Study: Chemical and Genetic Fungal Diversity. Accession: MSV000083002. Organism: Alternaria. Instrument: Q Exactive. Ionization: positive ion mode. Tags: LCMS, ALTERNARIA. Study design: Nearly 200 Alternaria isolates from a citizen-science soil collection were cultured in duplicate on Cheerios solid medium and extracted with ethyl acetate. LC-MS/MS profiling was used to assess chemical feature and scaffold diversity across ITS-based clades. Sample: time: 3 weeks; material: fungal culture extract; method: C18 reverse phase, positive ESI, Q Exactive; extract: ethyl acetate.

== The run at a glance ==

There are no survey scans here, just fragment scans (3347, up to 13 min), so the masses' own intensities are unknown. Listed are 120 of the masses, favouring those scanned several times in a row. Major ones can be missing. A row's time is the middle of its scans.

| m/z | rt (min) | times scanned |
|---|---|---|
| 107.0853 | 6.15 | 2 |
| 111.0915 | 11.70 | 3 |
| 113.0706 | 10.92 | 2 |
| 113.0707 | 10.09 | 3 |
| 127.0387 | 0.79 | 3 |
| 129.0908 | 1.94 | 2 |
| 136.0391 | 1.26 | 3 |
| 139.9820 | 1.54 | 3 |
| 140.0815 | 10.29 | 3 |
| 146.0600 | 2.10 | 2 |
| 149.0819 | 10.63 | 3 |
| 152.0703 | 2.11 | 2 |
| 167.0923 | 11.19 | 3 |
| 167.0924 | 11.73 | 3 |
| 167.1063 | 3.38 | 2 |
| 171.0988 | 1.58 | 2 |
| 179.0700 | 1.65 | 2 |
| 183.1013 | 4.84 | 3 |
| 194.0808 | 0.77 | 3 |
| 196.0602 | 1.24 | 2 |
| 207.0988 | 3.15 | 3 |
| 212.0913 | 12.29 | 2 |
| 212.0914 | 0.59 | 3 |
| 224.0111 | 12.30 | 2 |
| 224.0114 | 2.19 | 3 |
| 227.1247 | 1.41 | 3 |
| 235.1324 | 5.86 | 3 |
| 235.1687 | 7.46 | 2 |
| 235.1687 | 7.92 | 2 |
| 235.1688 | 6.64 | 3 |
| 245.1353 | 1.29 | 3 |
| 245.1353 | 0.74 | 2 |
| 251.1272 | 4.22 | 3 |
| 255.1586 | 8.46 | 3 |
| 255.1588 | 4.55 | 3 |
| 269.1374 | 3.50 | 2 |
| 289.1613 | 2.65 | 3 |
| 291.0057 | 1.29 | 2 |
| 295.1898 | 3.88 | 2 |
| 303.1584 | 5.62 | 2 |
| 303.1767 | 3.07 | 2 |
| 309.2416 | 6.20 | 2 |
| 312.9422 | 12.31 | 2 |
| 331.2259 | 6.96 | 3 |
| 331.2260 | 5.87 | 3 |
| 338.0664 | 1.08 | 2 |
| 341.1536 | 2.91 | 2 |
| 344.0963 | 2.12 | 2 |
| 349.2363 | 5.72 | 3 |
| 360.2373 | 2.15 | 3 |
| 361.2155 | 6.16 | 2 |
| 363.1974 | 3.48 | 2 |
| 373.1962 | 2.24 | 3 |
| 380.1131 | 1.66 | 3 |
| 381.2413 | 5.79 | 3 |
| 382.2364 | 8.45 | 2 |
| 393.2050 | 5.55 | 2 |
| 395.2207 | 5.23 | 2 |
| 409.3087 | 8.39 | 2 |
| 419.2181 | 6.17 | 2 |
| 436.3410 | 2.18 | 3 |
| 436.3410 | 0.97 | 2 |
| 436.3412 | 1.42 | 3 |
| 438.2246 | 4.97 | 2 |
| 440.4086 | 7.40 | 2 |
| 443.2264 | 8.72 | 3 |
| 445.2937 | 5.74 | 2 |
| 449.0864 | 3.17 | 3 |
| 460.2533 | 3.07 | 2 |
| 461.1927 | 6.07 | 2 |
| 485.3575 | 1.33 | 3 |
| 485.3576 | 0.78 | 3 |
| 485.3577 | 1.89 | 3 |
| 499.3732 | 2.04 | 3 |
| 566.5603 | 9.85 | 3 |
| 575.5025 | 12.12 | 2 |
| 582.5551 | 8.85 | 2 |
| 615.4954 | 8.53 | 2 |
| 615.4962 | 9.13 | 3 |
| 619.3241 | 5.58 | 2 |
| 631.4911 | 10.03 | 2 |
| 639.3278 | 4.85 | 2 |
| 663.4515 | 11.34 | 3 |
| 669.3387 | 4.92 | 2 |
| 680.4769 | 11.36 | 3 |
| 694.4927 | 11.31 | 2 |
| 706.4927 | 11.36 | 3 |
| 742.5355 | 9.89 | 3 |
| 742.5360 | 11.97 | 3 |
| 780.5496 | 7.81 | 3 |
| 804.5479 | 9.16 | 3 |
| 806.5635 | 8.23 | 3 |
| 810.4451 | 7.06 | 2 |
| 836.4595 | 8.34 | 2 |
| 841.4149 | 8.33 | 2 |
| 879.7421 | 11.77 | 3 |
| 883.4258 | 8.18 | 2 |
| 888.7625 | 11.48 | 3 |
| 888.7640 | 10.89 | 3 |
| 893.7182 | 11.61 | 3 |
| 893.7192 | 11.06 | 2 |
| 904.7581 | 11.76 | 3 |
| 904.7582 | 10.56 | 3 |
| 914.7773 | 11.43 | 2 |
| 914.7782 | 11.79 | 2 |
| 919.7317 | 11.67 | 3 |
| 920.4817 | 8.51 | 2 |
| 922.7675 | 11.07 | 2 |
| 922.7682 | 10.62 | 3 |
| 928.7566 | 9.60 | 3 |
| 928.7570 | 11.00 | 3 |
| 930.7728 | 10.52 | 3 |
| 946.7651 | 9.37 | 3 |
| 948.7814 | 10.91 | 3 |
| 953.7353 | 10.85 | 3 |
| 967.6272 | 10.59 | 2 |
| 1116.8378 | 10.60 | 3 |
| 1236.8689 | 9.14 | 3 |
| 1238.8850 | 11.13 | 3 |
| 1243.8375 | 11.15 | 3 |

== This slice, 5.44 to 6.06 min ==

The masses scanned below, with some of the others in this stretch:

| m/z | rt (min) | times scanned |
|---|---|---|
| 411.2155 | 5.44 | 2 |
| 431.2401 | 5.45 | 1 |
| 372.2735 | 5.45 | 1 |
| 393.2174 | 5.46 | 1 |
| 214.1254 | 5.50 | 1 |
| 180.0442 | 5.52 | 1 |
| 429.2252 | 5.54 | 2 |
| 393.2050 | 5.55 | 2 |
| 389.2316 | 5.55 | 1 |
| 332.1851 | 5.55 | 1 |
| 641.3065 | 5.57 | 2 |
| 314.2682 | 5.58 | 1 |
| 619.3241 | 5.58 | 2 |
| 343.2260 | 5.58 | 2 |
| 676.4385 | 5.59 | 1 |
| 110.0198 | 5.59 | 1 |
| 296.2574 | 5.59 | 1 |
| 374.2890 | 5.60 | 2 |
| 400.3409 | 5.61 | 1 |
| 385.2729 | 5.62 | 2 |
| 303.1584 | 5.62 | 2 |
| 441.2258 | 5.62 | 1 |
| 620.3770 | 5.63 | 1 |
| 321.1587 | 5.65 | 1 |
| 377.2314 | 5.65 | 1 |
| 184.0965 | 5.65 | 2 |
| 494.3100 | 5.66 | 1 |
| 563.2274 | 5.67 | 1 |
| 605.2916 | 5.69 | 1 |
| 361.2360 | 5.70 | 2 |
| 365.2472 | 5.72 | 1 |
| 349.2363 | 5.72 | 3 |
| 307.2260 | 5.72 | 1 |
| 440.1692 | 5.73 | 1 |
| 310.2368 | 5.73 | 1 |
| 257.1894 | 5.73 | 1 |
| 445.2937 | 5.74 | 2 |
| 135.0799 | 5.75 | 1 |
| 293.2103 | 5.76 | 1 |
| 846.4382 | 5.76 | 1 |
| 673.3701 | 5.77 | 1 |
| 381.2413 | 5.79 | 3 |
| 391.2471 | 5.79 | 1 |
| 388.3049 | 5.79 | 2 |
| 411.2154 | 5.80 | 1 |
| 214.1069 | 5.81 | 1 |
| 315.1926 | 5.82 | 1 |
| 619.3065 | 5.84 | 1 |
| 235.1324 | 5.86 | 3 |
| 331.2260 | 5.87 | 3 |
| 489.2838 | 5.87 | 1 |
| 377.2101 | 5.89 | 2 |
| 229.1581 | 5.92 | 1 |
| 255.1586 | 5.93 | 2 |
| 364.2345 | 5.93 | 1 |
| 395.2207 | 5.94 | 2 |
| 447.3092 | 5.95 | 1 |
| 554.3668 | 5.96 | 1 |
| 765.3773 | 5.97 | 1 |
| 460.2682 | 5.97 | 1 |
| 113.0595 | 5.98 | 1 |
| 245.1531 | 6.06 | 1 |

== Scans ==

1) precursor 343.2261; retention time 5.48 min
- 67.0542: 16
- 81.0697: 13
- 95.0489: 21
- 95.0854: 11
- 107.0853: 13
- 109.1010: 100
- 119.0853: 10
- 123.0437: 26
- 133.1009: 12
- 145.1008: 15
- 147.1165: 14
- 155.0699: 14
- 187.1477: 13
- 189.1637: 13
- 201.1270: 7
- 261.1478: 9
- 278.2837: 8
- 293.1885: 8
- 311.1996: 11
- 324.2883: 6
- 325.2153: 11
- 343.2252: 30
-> Ion formula C22H31O3+; adduct and structure open.
Assigned peaks:
m/z 67.0542 C5H7+
m/z 81.0697 C6H9+
m/z 95.0489 C6H7O+
m/z 95.0854 C7H11+
m/z 107.0853 C8H11+
m/z 109.1010 C8H13+
m/z 119.0853 C9H11+
m/z 123.0437 C7H7O2+
m/z 133.1009 C10H13+
m/z 145.1008 C11H13+
m/z 147.1165 C11H15+
m/z 155.0699 C8H11O3+
m/z 187.1477 C14H19+
m/z 189.1637 C14H21+
m/z 201.1270 C14H17O+
m/z 261.1478 C16H21O3+ loss of C6H10
m/z 293.1885 C21H25O+
m/z 311.1996 C21H27O2+ loss of CH4O
m/z 325.2153 C22H29O2+ loss of H2O
m/z 343.2252 C22H31O3+ precursor

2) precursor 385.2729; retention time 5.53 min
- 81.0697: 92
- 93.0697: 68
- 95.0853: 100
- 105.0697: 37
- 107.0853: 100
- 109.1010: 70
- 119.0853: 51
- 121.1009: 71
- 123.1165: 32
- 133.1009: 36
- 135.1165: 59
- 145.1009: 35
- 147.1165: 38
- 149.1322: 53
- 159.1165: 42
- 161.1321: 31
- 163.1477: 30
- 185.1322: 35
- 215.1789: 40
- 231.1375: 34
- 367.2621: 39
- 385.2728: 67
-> Ion formula C25H37O3+; adduct and structure open.
Assigned peaks:
m/z 81.0697 C6H9+
m/z 93.0697 C7H9+
m/z 95.0853 C7H11+
m/z 105.0697 C8H9+
m/z 107.0853 C8H11+
m/z 109.1010 C8H13+
m/z 119.0853 C9H11+
m/z 121.1009 C9H13+
m/z 123.1165 C9H15+
m/z 133.1009 C10H13+
m/z 135.1165 C10H15+
m/z 145.1009 C11H13+
m/z 147.1165 C11H15+
m/z 149.1322 C11H17+
m/z 159.1165 C12H15+
m/z 161.1321 C12H17+
m/z 163.1477 C12H19+
m/z 185.1322 C14H17+
m/z 215.1789 C16H23+
m/z 231.1375 C15H19O2+
m/z 367.2621 C25H35O2+ loss of H2O
m/z 385.2728 C25H37O3+ precursor

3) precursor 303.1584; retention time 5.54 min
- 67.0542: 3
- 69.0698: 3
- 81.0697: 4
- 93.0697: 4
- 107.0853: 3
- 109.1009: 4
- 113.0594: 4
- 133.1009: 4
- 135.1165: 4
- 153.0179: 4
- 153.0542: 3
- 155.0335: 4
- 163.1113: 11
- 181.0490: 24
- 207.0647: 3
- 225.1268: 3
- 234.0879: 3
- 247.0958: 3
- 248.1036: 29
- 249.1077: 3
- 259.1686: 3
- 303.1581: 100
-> Ion formula C18H23O4+; adduct and structure open.
Assigned peaks:
m/z 67.0542 C5H7+
m/z 69.0698 C5H9+
m/z 81.0697 C6H9+
m/z 93.0697 C7H9+
m/z 107.0853 C8H11+
m/z 109.1009 C8H13+
m/z 113.0594 C6H9O2+
m/z 133.1009 C10H13+
m/z 135.1165 C10H15+
m/z 153.0179 C7H5O4+
m/z 153.0542 C8H9O3+
m/z 155.0335 C7H7O4+
m/z 163.1113 C11H15O+
m/z 181.0490 C9H9O4+
m/z 207.0647 C11H11O4+ loss of C7H12
m/z 225.1268 C16H17O+ loss of C2H6O3
m/z 234.0879 C13H14O4+•
m/z 247.0958 C14H15O4+ loss of C4H8
m/z 248.1036 C14H16O4+•
m/z 259.1686 C17H23O2+ loss of CO2
m/z 303.1581 C18H23O4+ precursor

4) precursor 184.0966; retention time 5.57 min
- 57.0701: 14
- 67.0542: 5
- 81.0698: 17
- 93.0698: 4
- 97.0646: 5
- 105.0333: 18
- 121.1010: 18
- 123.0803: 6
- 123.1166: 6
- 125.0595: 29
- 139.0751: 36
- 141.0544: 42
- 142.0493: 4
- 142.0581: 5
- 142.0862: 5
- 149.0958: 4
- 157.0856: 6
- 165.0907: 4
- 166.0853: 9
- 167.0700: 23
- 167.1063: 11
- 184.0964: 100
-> Likely formula C9H13NO3 ([M+H]+, ion C9H14NO3+).
Assigned peaks:
m/z 57.0701 C4H9+
m/z 67.0542 C5H7+
m/z 81.0698 C6H9+
m/z 93.0698 C7H9+ loss of C2H5NO3
m/z 97.0646 C6H9O+ loss of C3H5NO2
m/z 105.0333 C7H5O+
m/z 123.0803 C8H11O+ loss of CH3NO2
m/z 125.0595 C7H9O2+ loss of C2H5NO
m/z 139.0751 C8H11O2+ loss of CH3NO
m/z 141.0544 C7H9O3+ loss of C2H5N
m/z 142.0493 C6H8NO3+ loss of C3H6
m/z 142.0862 C7H12NO2+ loss of C2H2O
m/z 157.0856 C8H13O3+ loss of HCN
m/z 166.0853 C9H12NO2+ loss of H2O
m/z 167.0700 C9H11O3+ loss of NH3
m/z 184.0964 C9H14NO3+ precursor
Ranked candidates for C9H13NO3 [M+H]+:
3-Aipta, CC(=O)C1=C(O)C(C(C)C)NC1=O: 0.19
none of these: 0.81

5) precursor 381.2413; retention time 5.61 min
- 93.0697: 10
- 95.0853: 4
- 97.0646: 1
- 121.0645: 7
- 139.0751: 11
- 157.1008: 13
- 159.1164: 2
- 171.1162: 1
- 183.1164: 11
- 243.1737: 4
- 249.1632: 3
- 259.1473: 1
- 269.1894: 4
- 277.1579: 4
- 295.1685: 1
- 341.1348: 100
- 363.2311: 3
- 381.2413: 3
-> Best ion formula, uncertain: C25H33O3+. Some main peaks are unassigned, so the spectrum may be mixed.

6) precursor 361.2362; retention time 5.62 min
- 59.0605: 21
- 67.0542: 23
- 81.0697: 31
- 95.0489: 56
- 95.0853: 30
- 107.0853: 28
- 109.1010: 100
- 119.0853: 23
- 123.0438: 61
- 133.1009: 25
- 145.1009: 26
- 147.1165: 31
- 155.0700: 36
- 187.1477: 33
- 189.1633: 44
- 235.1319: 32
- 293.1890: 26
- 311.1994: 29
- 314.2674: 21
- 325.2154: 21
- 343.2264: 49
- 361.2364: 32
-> Ion formula C22H33O4+; adduct and structure open.
Assigned peaks:
m/z 67.0542 C5H7+
m/z 81.0697 C6H9+
m/z 95.0489 C6H7O+
m/z 95.0853 C7H11+
m/z 107.0853 C8H11+
m/z 109.1010 C8H13+
m/z 119.0853 C9H11+
m/z 123.0438 C7H7O2+
m/z 133.1009 C10H13+
m/z 145.1009 C11H13+
m/z 147.1165 C11H15+
m/z 155.0700 C8H11O3+
m/z 187.1477 C14H19+
m/z 189.1633 C14H21+
m/z 235.1319 C14H19O3+
m/z 293.1890 C21H25O+
m/z 311.1994 C21H27O2+
m/z 325.2154 C22H29O2+ loss of 2 H2O
m/z 343.2264 C22H31O3+ loss of H2O
m/z 361.2364 C22H33O4+ precursor

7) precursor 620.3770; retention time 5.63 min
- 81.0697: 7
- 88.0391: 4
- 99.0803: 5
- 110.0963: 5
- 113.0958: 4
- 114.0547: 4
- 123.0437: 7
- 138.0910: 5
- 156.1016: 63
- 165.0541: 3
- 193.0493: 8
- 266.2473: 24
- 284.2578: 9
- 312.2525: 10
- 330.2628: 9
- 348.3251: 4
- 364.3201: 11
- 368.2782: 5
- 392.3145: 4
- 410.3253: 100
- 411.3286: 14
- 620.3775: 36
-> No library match. Tentative formulas, best first: C34H54NO9+ 0.67. If C34H54NO9+: assigned ions: 410.3253 C24H44NO4+, 392.3145 C24H42NO3+, 368.2782 C21H38NO4+, 364.3201 C23H42NO2+, 330.2628 C18H36NO4+, 312.2525 C18H34NO3+, 284.2578 C17H34NO2+, 266.2473 C17H32NO+, 193.0493 C10H9O4+, 156.1016 C8H14NO2+, 123.0437 C7H7O2+, 99.0803 C6H11O+, 81.0697 C6H9+.

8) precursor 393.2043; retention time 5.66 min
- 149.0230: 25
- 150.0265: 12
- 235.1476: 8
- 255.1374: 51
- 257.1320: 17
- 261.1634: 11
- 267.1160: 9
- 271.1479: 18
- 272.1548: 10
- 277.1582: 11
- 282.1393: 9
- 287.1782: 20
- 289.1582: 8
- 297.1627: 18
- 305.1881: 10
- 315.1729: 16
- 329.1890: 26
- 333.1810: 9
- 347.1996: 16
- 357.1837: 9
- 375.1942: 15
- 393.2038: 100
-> Best ion formula, uncertain: C25H29O4+.
Assigned peaks:
m/z 149.0230 C8H5O3+
m/z 235.1476 C18H19+
m/z 255.1374 C17H19O2+
m/z 257.1320 C20H17+
m/z 261.1634 C20H21+
m/z 271.1479 C21H19+
m/z 272.1548 C21H20+•
m/z 277.1582 C20H21O+
m/z 282.1393 C22H18+•
m/z 287.1782 C22H23+
m/z 289.1582 C21H21O+
m/z 297.1627 C23H21+
m/z 315.1729 C23H23O+ loss of C2H6O3
m/z 329.1890 C24H25O+ loss of CH2O2 + H2O
m/z 347.1996 C24H27O2+ loss of CH2O2
m/z 357.1837 C25H25O2+ loss of 2 H2O
m/z 375.1942 C25H27O3+ loss of H2O
m/z 393.2038 C25H29O4+ precursor

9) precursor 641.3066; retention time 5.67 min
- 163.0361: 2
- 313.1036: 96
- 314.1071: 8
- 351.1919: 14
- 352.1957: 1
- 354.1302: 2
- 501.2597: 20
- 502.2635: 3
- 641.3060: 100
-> Likely formula C37H46O8 ([M+Na]+, ion C37H46NaO8+).
Assigned peaks:
m/z 313.1036 C16H18NaO5+
m/z 351.1919 C21H28NaO3+
m/z 501.2597 C30H38NaO5+
m/z 641.3060 C37H46NaO8+ precursor

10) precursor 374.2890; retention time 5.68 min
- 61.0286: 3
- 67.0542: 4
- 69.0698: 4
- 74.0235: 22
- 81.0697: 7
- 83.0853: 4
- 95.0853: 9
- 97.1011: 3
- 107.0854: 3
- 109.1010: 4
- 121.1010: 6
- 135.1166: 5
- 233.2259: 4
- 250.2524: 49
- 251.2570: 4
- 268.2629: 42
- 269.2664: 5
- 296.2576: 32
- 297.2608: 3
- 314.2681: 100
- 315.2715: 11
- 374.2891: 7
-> Likely formula C20H39NO5 ([M+H]+, ion C20H40NO5+). Likely class: Carboxylic acids and derivatives.
Assigned peaks:
m/z 74.0235 C2H4NO2+
m/z 81.0697 C6H9+
m/z 83.0853 C6H11+
m/z 95.0853 C7H11+
m/z 109.1010 C8H13+
m/z 121.1010 C9H13+
m/z 135.1166 C10H15+
m/z 250.2524 C17H32N+
m/z 268.2629 C17H34NO+
m/z 296.2576 C18H34NO2+ loss of C2H6O3
m/z 314.2681 C18H36NO3+ loss of C2H4O2
m/z 374.2891 C20H40NO5+ precursor
Ranked candidates for C20H39NO5 [M+H]+:
CCCCCCCCCCCCCC(CC(O)C(N)C(=O)O)OC(C)=O (in silico): 0.12
none of these: 0.88

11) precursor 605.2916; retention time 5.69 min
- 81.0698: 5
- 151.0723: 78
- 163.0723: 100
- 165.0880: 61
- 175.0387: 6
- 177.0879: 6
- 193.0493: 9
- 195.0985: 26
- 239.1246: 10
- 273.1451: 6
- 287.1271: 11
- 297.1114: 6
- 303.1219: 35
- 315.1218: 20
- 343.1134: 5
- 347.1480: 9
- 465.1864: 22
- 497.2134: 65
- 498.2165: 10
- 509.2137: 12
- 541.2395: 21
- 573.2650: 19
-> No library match. Formula: undetermined. Precursor loses CH4O to 573.2650. Small ions: 81.0698 C6H9+.

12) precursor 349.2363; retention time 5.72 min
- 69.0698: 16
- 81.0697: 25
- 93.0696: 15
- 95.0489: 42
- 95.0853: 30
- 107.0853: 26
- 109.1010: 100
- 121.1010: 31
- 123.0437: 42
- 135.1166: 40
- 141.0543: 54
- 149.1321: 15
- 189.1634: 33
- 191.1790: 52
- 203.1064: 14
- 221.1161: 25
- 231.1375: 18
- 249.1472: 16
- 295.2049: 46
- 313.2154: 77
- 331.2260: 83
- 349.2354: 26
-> Ion formula C21H33O4+; adduct and structure open.
Assigned peaks:
m/z 69.0698 C5H9+
m/z 81.0697 C6H9+
m/z 93.0696 C7H9+
m/z 95.0489 C6H7O+
m/z 95.0853 C7H11+
m/z 107.0853 C8H11+
m/z 109.1010 C8H13+
m/z 121.1010 C9H13+
m/z 123.0437 C7H7O2+
m/z 135.1166 C10H15+
m/z 141.0543 C7H9O3+
m/z 149.1321 C11H17+
m/z 189.1634 C14H21+
m/z 191.1790 C14H23+
m/z 203.1064 C13H15O2+
m/z 221.1161 C13H17O3+
m/z 231.1375 C15H19O2+
m/z 249.1472 C15H21O3+
m/z 295.2049 C21H27O+ loss of 3 H2O
m/z 313.2154 C21H29O2+ loss of 2 H2O
m/z 331.2260 C21H31O3+ loss of H2O
m/z 349.2354 C21H33O4+ precursor

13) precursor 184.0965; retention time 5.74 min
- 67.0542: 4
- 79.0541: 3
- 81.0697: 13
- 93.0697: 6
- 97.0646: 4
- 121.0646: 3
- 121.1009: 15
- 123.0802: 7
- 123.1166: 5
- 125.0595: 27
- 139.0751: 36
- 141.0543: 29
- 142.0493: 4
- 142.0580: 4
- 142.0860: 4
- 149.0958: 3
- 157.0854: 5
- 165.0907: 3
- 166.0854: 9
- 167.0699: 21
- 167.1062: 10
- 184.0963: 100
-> Likely formula C9H13NO3 ([M+H]+, ion C9H14NO3+).
Assigned peaks:
m/z 67.0542 C5H7+
m/z 79.0541 C6H7+
m/z 81.0697 C6H9+
m/z 93.0697 C7H9+ loss of C2H5NO3
m/z 97.0646 C6H9O+ loss of C3H5NO2
m/z 121.0646 C8H9O+ loss of CH5NO2
m/z 123.0802 C8H11O+ loss of CH3NO2
m/z 125.0595 C7H9O2+ loss of C2H5NO
m/z 139.0751 C8H11O2+ loss of CH3NO
m/z 141.0543 C7H9O3+ loss of C2H5N
m/z 142.0493 C6H8NO3+ loss of C3H6
m/z 142.0860 C7H12NO2+ loss of C2H2O
m/z 157.0854 C8H13O3+ loss of HCN
m/z 166.0854 C9H12NO2+ loss of H2O
m/z 167.0699 C9H11O3+ loss of NH3
m/z 184.0963 C9H14NO3+ precursor
Ranked candidates for C9H13NO3 [M+H]+:
3-Aipta, CC(=O)C1=C(O)C(C(C)C)NC1=O: 0.19
none of these: 0.81

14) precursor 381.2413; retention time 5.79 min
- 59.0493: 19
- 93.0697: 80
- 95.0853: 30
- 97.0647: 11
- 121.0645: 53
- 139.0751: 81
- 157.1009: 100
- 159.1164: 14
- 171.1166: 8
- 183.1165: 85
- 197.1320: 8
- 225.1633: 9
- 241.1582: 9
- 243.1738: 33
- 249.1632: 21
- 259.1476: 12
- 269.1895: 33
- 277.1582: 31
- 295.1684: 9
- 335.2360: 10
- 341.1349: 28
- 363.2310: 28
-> Ion formula C25H33O3+; adduct and structure open.
Assigned peaks:
m/z 59.0493 C3H7O+
m/z 93.0697 C7H9+
m/z 95.0853 C7H11+
m/z 97.0647 C6H9O+
m/z 121.0645 C8H9O+
m/z 139.0751 C8H11O2+
m/z 157.1009 C12H13+
m/z 159.1164 C12H15+
m/z 171.1166 C13H15+
m/z 183.1165 C14H15+
m/z 197.1320 C15H17+
m/z 225.1633 C17H21+
m/z 241.1582 C17H21O+
m/z 243.1738 C17H23O+
m/z 249.1632 C19H21+
m/z 269.1895 C19H25O+
m/z 277.1582 C20H21O+
m/z 295.1684 C20H23O2+ loss of C5H10O
m/z 335.2360 C24H31O+ loss of CH2O2
m/z 363.2310 C25H31O2+ loss of H2O

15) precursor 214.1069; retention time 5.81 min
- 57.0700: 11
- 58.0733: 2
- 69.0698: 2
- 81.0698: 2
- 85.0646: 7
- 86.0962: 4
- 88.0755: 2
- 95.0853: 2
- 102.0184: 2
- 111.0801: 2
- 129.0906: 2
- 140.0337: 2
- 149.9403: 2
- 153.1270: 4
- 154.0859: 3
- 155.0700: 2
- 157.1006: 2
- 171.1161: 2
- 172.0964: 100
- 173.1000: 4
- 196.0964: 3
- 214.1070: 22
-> Ion formula C10H16NO4+; adduct and structure open.
Assigned peaks:
m/z 57.0700 C4H9+
m/z 85.0646 C5H9O+
m/z 86.0962 C5H12N+
m/z 172.0964 C8H14NO3+ loss of C2H2O
m/z 214.1070 C10H16NO4+ precursor

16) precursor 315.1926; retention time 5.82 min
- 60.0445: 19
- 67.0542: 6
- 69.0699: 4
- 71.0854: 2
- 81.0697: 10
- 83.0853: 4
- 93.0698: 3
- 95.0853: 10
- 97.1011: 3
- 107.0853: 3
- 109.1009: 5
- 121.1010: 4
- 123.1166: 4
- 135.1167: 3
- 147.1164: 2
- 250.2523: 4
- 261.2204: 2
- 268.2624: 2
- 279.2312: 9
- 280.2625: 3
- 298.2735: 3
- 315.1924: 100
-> Ion formula C18H28NaO3+; adduct and structure open. Another ion of the same compound would help confirm this.
Assigned peaks:
m/z 67.0542 C5H7+
m/z 69.0699 C5H9+
m/z 71.0854 C5H11+
m/z 81.0697 C6H9+
m/z 83.0853 C6H11+
m/z 93.0698 C7H9+
m/z 95.0853 C7H11+
m/z 97.1011 C7H13+
m/z 107.0853 C8H11+
m/z 109.1009 C8H13+
m/z 121.1010 C9H13+
m/z 123.1166 C9H15+
m/z 135.1167 C10H15+
m/z 147.1164 C11H15+
m/z 315.1924 C18H28NaO3+ precursor

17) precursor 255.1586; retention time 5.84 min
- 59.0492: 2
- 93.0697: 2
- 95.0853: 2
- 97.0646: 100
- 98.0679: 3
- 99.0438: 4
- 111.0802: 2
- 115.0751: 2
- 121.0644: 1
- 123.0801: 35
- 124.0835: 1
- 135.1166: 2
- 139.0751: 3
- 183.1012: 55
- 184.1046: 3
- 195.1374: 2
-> Likely formula C14H22O4 ([M+H]+, ion C14H23O4+).
Assigned peaks:
m/z 97.0646 C6H9O+
m/z 99.0438 C5H7O2+
m/z 123.0801 C8H11O+
m/z 183.1012 C10H15O3+ loss of C4H8O

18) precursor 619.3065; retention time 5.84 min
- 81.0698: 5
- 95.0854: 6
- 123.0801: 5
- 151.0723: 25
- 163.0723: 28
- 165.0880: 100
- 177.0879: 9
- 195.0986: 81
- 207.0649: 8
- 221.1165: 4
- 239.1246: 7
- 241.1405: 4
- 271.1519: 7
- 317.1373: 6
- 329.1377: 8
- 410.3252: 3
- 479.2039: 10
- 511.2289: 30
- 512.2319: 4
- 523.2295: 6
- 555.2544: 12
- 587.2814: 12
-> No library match. Formula: undetermined. Precursor loses CH4O to 587.2814. Small ions: 95.0854 C7H11+.

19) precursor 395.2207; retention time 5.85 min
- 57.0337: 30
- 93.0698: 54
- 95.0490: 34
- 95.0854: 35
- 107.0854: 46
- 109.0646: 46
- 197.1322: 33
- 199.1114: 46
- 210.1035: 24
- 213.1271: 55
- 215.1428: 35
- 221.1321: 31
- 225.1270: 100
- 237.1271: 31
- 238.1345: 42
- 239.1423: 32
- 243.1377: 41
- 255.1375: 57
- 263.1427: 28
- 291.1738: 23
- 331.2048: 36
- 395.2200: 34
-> Best ion formula, uncertain: C25H31O4+.
Assigned peaks:
m/z 57.0337 C3H5O+
m/z 93.0698 C7H9+
m/z 95.0490 C6H7O+
m/z 95.0854 C7H11+
m/z 107.0854 C8H11+
m/z 109.0646 C7H9O+
m/z 197.1322 C15H17+
m/z 199.1114 C14H15O+
m/z 210.1035 C15H14O+•
m/z 213.1271 C15H17O+
m/z 215.1428 C15H19O+
m/z 221.1321 C17H17+
m/z 225.1270 C16H17O+
m/z 237.1271 C17H17O+
m/z 238.1345 C17H18O+•
m/z 239.1423 C17H19O+
m/z 243.1377 C16H19O2+
m/z 255.1375 C17H19O2+
m/z 263.1427 C19H19O+
m/z 291.1738 C21H23O+
m/z 331.2048 C24H27O+ loss of CH2O2 + H2O
m/z 395.2200 C25H31O4+ precursor

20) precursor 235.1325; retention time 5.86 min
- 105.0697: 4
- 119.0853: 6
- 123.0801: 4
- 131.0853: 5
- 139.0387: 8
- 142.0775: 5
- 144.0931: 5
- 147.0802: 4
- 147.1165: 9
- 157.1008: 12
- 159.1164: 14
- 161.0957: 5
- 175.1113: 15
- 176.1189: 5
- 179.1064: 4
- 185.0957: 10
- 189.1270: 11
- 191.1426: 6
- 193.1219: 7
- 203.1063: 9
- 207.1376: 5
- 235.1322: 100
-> Ion formula C14H19O3+; adduct and structure open. Likely class: Pyrans.
Assigned peaks:
m/z 105.0697 C8H9+
m/z 119.0853 C9H11+
m/z 123.0801 C8H11O+
m/z 131.0853 C10H11+
m/z 139.0387 C7H7O3+ loss of C7H12
m/z 142.0775 C11H10+•
m/z 144.0931 C11H12+•
m/z 147.0802 C10H11O+ loss of C4H8O2
m/z 147.1165 C11H15+ loss of C3H4O3
m/z 157.1008 C12H13+ loss of C2H6O3
m/z 159.1164 C12H15+ loss of C2H4O3
m/z 161.0957 C11H13O+ loss of C3H6O2
m/z 175.1113 C12H15O+ loss of C2H4O2
m/z 176.1189 C12H16O+•
m/z 179.1064 C11H15O2+ loss of C3H4O
m/z 185.0957 C13H13O+
m/z 189.1270 C13H17O+ loss of CH2O2
m/z 191.1426 C13H19O+ loss of CO2
m/z 193.1219 C12H17O2+ loss of C2H2O
m/z 203.1063 C13H15O2+ loss of CH4O
m/z 207.1376 C13H19O2+ loss of CO
m/z 235.1322 C14H19O3+ precursor

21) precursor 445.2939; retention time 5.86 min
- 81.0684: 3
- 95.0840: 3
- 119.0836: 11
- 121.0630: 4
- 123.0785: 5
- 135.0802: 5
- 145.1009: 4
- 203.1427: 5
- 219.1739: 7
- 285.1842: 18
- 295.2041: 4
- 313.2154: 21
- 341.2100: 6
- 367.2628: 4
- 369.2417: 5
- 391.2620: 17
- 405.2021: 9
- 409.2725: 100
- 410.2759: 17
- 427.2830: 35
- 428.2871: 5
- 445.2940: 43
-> Ion formula C27H41O5+; adduct and structure open.
Assigned peaks:
m/z 135.0802 C9H11O+
m/z 203.1427 C14H19O+
m/z 219.1739 C15H23O+
m/z 285.1842 C19H25O2+
m/z 313.2154 C21H29O2+
m/z 341.2100 C22H29O3+
m/z 369.2417 C24H33O3+ loss of C3H8O2
m/z 391.2620 C27H35O2+ loss of 3 H2O
m/z 409.2725 C27H37O3+ loss of 2 H2O
m/z 427.2830 C27H39O4+ loss of H2O
m/z 445.2940 C27H41O5+ precursor

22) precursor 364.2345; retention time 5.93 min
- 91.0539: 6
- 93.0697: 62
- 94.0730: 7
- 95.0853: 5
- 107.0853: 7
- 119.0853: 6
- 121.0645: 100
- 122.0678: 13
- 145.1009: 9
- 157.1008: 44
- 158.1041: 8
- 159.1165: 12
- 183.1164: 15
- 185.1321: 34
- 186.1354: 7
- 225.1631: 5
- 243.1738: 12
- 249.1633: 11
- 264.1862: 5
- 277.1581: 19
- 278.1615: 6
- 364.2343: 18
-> Best ion formula, uncertain: C25H31O2+. What was isolated is the M+1 isotope of that ion.

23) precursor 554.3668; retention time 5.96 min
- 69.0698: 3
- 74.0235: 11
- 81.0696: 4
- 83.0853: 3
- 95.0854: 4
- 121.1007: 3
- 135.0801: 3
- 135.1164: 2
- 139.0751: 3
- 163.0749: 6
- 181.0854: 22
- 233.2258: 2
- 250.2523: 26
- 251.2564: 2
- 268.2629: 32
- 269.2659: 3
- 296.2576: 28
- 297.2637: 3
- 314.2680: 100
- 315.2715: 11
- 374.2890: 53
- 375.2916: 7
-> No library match. Tentative formulas, best first: C30H52NO8+ 0.74. If C30H52NO8+: assigned ions: 374.2890 C20H40NO5+, 314.2680 C18H36NO3+, 296.2576 C18H34NO2+, 268.2629 C17H34NO+, 250.2523 C17H32N+, 181.0854 C10H13O3+, 163.0749 C10H11O2+, 81.0696 C6H9+, 74.0235 C2H4NO2+.

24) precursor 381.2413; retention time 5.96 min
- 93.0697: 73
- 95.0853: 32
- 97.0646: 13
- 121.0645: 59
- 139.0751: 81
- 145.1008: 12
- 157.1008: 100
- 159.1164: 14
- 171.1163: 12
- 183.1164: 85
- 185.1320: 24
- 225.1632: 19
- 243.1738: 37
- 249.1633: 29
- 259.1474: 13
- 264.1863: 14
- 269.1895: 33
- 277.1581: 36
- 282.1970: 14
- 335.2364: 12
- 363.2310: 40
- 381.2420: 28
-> Ion formula C25H33O3+; adduct and structure open.
Assigned peaks:
m/z 93.0697 C7H9+
m/z 95.0853 C7H11+
m/z 97.0646 C6H9O+
m/z 121.0645 C8H9O+
m/z 139.0751 C8H11O2+
m/z 145.1008 C11H13+
m/z 157.1008 C12H13+
m/z 159.1164 C12H15+
m/z 171.1163 C13H15+
m/z 183.1164 C14H15+
m/z 185.1320 C14H17+
m/z 225.1632 C17H21+
m/z 243.1738 C17H23O+
m/z 249.1633 C19H21+
m/z 264.1863 C20H24+•
m/z 269.1895 C19H25O+
m/z 277.1581 C20H21O+
m/z 282.1970 C20H26O+•
m/z 335.2364 C24H31O+ loss of CH2O2
m/z 363.2310 C25H31O2+ loss of H2O
m/z 381.2420 C25H33O3+ precursor

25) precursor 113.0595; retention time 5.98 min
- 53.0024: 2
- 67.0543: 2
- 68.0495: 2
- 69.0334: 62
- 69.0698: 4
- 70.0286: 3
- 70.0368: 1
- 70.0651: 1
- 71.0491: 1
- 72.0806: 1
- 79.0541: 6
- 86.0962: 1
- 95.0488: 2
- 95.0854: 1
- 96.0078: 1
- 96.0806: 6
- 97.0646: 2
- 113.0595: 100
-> Ion formula C6H9O2+; adduct and structure open. Possibly formed in the source.
Assigned peaks:
m/z 69.0334 C4H5O+ loss of C2H4O
m/z 69.0698 C5H9+ loss of CO2
m/z 113.0595 C6H9O2+ precursor

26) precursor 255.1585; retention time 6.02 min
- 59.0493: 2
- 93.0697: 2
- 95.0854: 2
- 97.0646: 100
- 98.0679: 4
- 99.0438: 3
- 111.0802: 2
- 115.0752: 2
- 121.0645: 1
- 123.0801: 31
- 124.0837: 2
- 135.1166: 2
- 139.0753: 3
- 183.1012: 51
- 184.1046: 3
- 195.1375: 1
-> Best ion formula, uncertain: C14H23O4+.
Assigned peaks:
m/z 97.0646 C6H9O+
m/z 123.0801 C8H11O+
m/z 183.1012 C10H15O3+ loss of C4H8O

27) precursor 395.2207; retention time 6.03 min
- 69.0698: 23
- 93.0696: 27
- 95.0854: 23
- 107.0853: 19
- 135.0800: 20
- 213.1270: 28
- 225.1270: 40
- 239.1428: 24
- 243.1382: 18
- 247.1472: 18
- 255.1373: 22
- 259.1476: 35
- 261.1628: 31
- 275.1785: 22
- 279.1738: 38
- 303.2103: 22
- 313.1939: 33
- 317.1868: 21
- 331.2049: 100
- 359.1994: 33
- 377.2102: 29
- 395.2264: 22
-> Ion formula C25H31O4+; adduct and structure open.
Assigned peaks:
m/z 69.0698 C5H9+
m/z 93.0696 C7H9+
m/z 95.0854 C7H11+
m/z 107.0853 C8H11+
m/z 135.0800 C9H11O+
m/z 213.1270 C15H17O+
m/z 225.1270 C16H17O+
m/z 239.1428 C17H19O+
m/z 243.1382 C16H19O2+
m/z 247.1472 C19H19+
m/z 255.1373 C17H19O2+
m/z 259.1476 C20H19+
m/z 261.1628 C20H21+
m/z 275.1785 C21H23+
m/z 279.1738 C20H23O+
m/z 303.2103 C23H27+ loss of C2H4O4
m/z 313.1939 C24H25+
m/z 331.2049 C24H27O+ loss of CH2O2 + H2O
m/z 359.1994 C25H27O2+ loss of 2 H2O
m/z 377.2102 C25H29O3+ loss of H2O

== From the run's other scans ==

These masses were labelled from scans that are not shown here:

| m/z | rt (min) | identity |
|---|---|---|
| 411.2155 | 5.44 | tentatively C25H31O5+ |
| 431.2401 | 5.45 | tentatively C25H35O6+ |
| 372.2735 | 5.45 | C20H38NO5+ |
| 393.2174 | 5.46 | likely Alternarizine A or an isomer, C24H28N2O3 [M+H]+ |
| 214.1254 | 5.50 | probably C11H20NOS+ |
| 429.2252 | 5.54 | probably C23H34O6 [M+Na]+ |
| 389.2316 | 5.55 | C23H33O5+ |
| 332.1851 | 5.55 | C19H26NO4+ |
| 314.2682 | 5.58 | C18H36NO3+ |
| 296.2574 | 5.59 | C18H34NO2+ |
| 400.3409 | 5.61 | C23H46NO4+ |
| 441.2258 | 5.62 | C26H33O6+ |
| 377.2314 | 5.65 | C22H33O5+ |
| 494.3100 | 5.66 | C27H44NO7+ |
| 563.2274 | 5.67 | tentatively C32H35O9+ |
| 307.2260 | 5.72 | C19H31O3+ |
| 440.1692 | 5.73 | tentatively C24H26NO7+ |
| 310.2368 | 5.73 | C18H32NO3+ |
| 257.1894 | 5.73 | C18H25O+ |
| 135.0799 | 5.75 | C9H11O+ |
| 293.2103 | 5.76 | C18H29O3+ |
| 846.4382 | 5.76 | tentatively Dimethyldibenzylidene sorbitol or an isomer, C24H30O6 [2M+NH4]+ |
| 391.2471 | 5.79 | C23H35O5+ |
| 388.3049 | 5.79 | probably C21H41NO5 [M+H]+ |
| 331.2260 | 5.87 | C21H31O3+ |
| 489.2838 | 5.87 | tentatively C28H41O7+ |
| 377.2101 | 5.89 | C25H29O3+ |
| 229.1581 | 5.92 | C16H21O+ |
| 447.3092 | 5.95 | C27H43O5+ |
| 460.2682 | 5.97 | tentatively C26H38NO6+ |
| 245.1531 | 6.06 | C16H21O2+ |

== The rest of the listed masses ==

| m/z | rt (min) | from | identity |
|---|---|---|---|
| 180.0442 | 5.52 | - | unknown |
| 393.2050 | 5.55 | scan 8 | tentatively C25H29O4+ |
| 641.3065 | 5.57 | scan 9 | probably C37H46O8 [M+Na]+ |
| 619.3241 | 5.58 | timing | probably [M+H]+ of the molecule that gives 641.3065 (C37H46O8) |
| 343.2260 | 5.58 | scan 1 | C22H31O3+ |
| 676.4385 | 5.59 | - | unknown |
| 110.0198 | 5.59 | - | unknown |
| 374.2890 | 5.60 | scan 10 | probably C20H39NO5 [M+H]+ |
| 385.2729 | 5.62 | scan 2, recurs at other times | C25H37O3+ (perhaps background, or a peak's tail) |
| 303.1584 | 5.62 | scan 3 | C18H23O4+ |
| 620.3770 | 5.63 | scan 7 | unknown |
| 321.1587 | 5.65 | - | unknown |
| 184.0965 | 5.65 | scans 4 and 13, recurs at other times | probably C9H13NO3 [M+H]+ (perhaps background, or a peak's tail) |
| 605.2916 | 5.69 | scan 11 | unknown |
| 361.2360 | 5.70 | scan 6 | C22H33O4+ |
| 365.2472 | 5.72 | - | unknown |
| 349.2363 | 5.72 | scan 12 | C21H33O4+ |
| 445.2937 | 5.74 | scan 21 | C27H41O5+ |
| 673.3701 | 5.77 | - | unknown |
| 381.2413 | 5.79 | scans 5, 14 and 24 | tentatively C25H33O3+ (the spectrum may be mixed) |
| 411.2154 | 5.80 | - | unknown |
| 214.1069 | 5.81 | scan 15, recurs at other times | C10H16NO4+ (perhaps background, or a peak's tail) |
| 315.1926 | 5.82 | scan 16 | probably C18H28NaO3+ |
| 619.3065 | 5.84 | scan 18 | unknown |
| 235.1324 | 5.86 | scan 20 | C14H19O3+ |
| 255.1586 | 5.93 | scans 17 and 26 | probably C14H22O4 [M+H]+ |
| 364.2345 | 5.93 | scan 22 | perhaps an isotope peak of C25H31O2+ |
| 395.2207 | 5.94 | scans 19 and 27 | tentatively C25H31O4+ |
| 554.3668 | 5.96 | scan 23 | unknown |
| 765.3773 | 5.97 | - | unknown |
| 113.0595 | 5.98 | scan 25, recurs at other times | C6H9O2+ (perhaps background, or a peak's tail) |

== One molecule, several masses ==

- At 5.57 min, 2 masses probably come from one molecule, C37H46O8: 641.3065 [M+Na]+ and 619.3241 [M+H]+.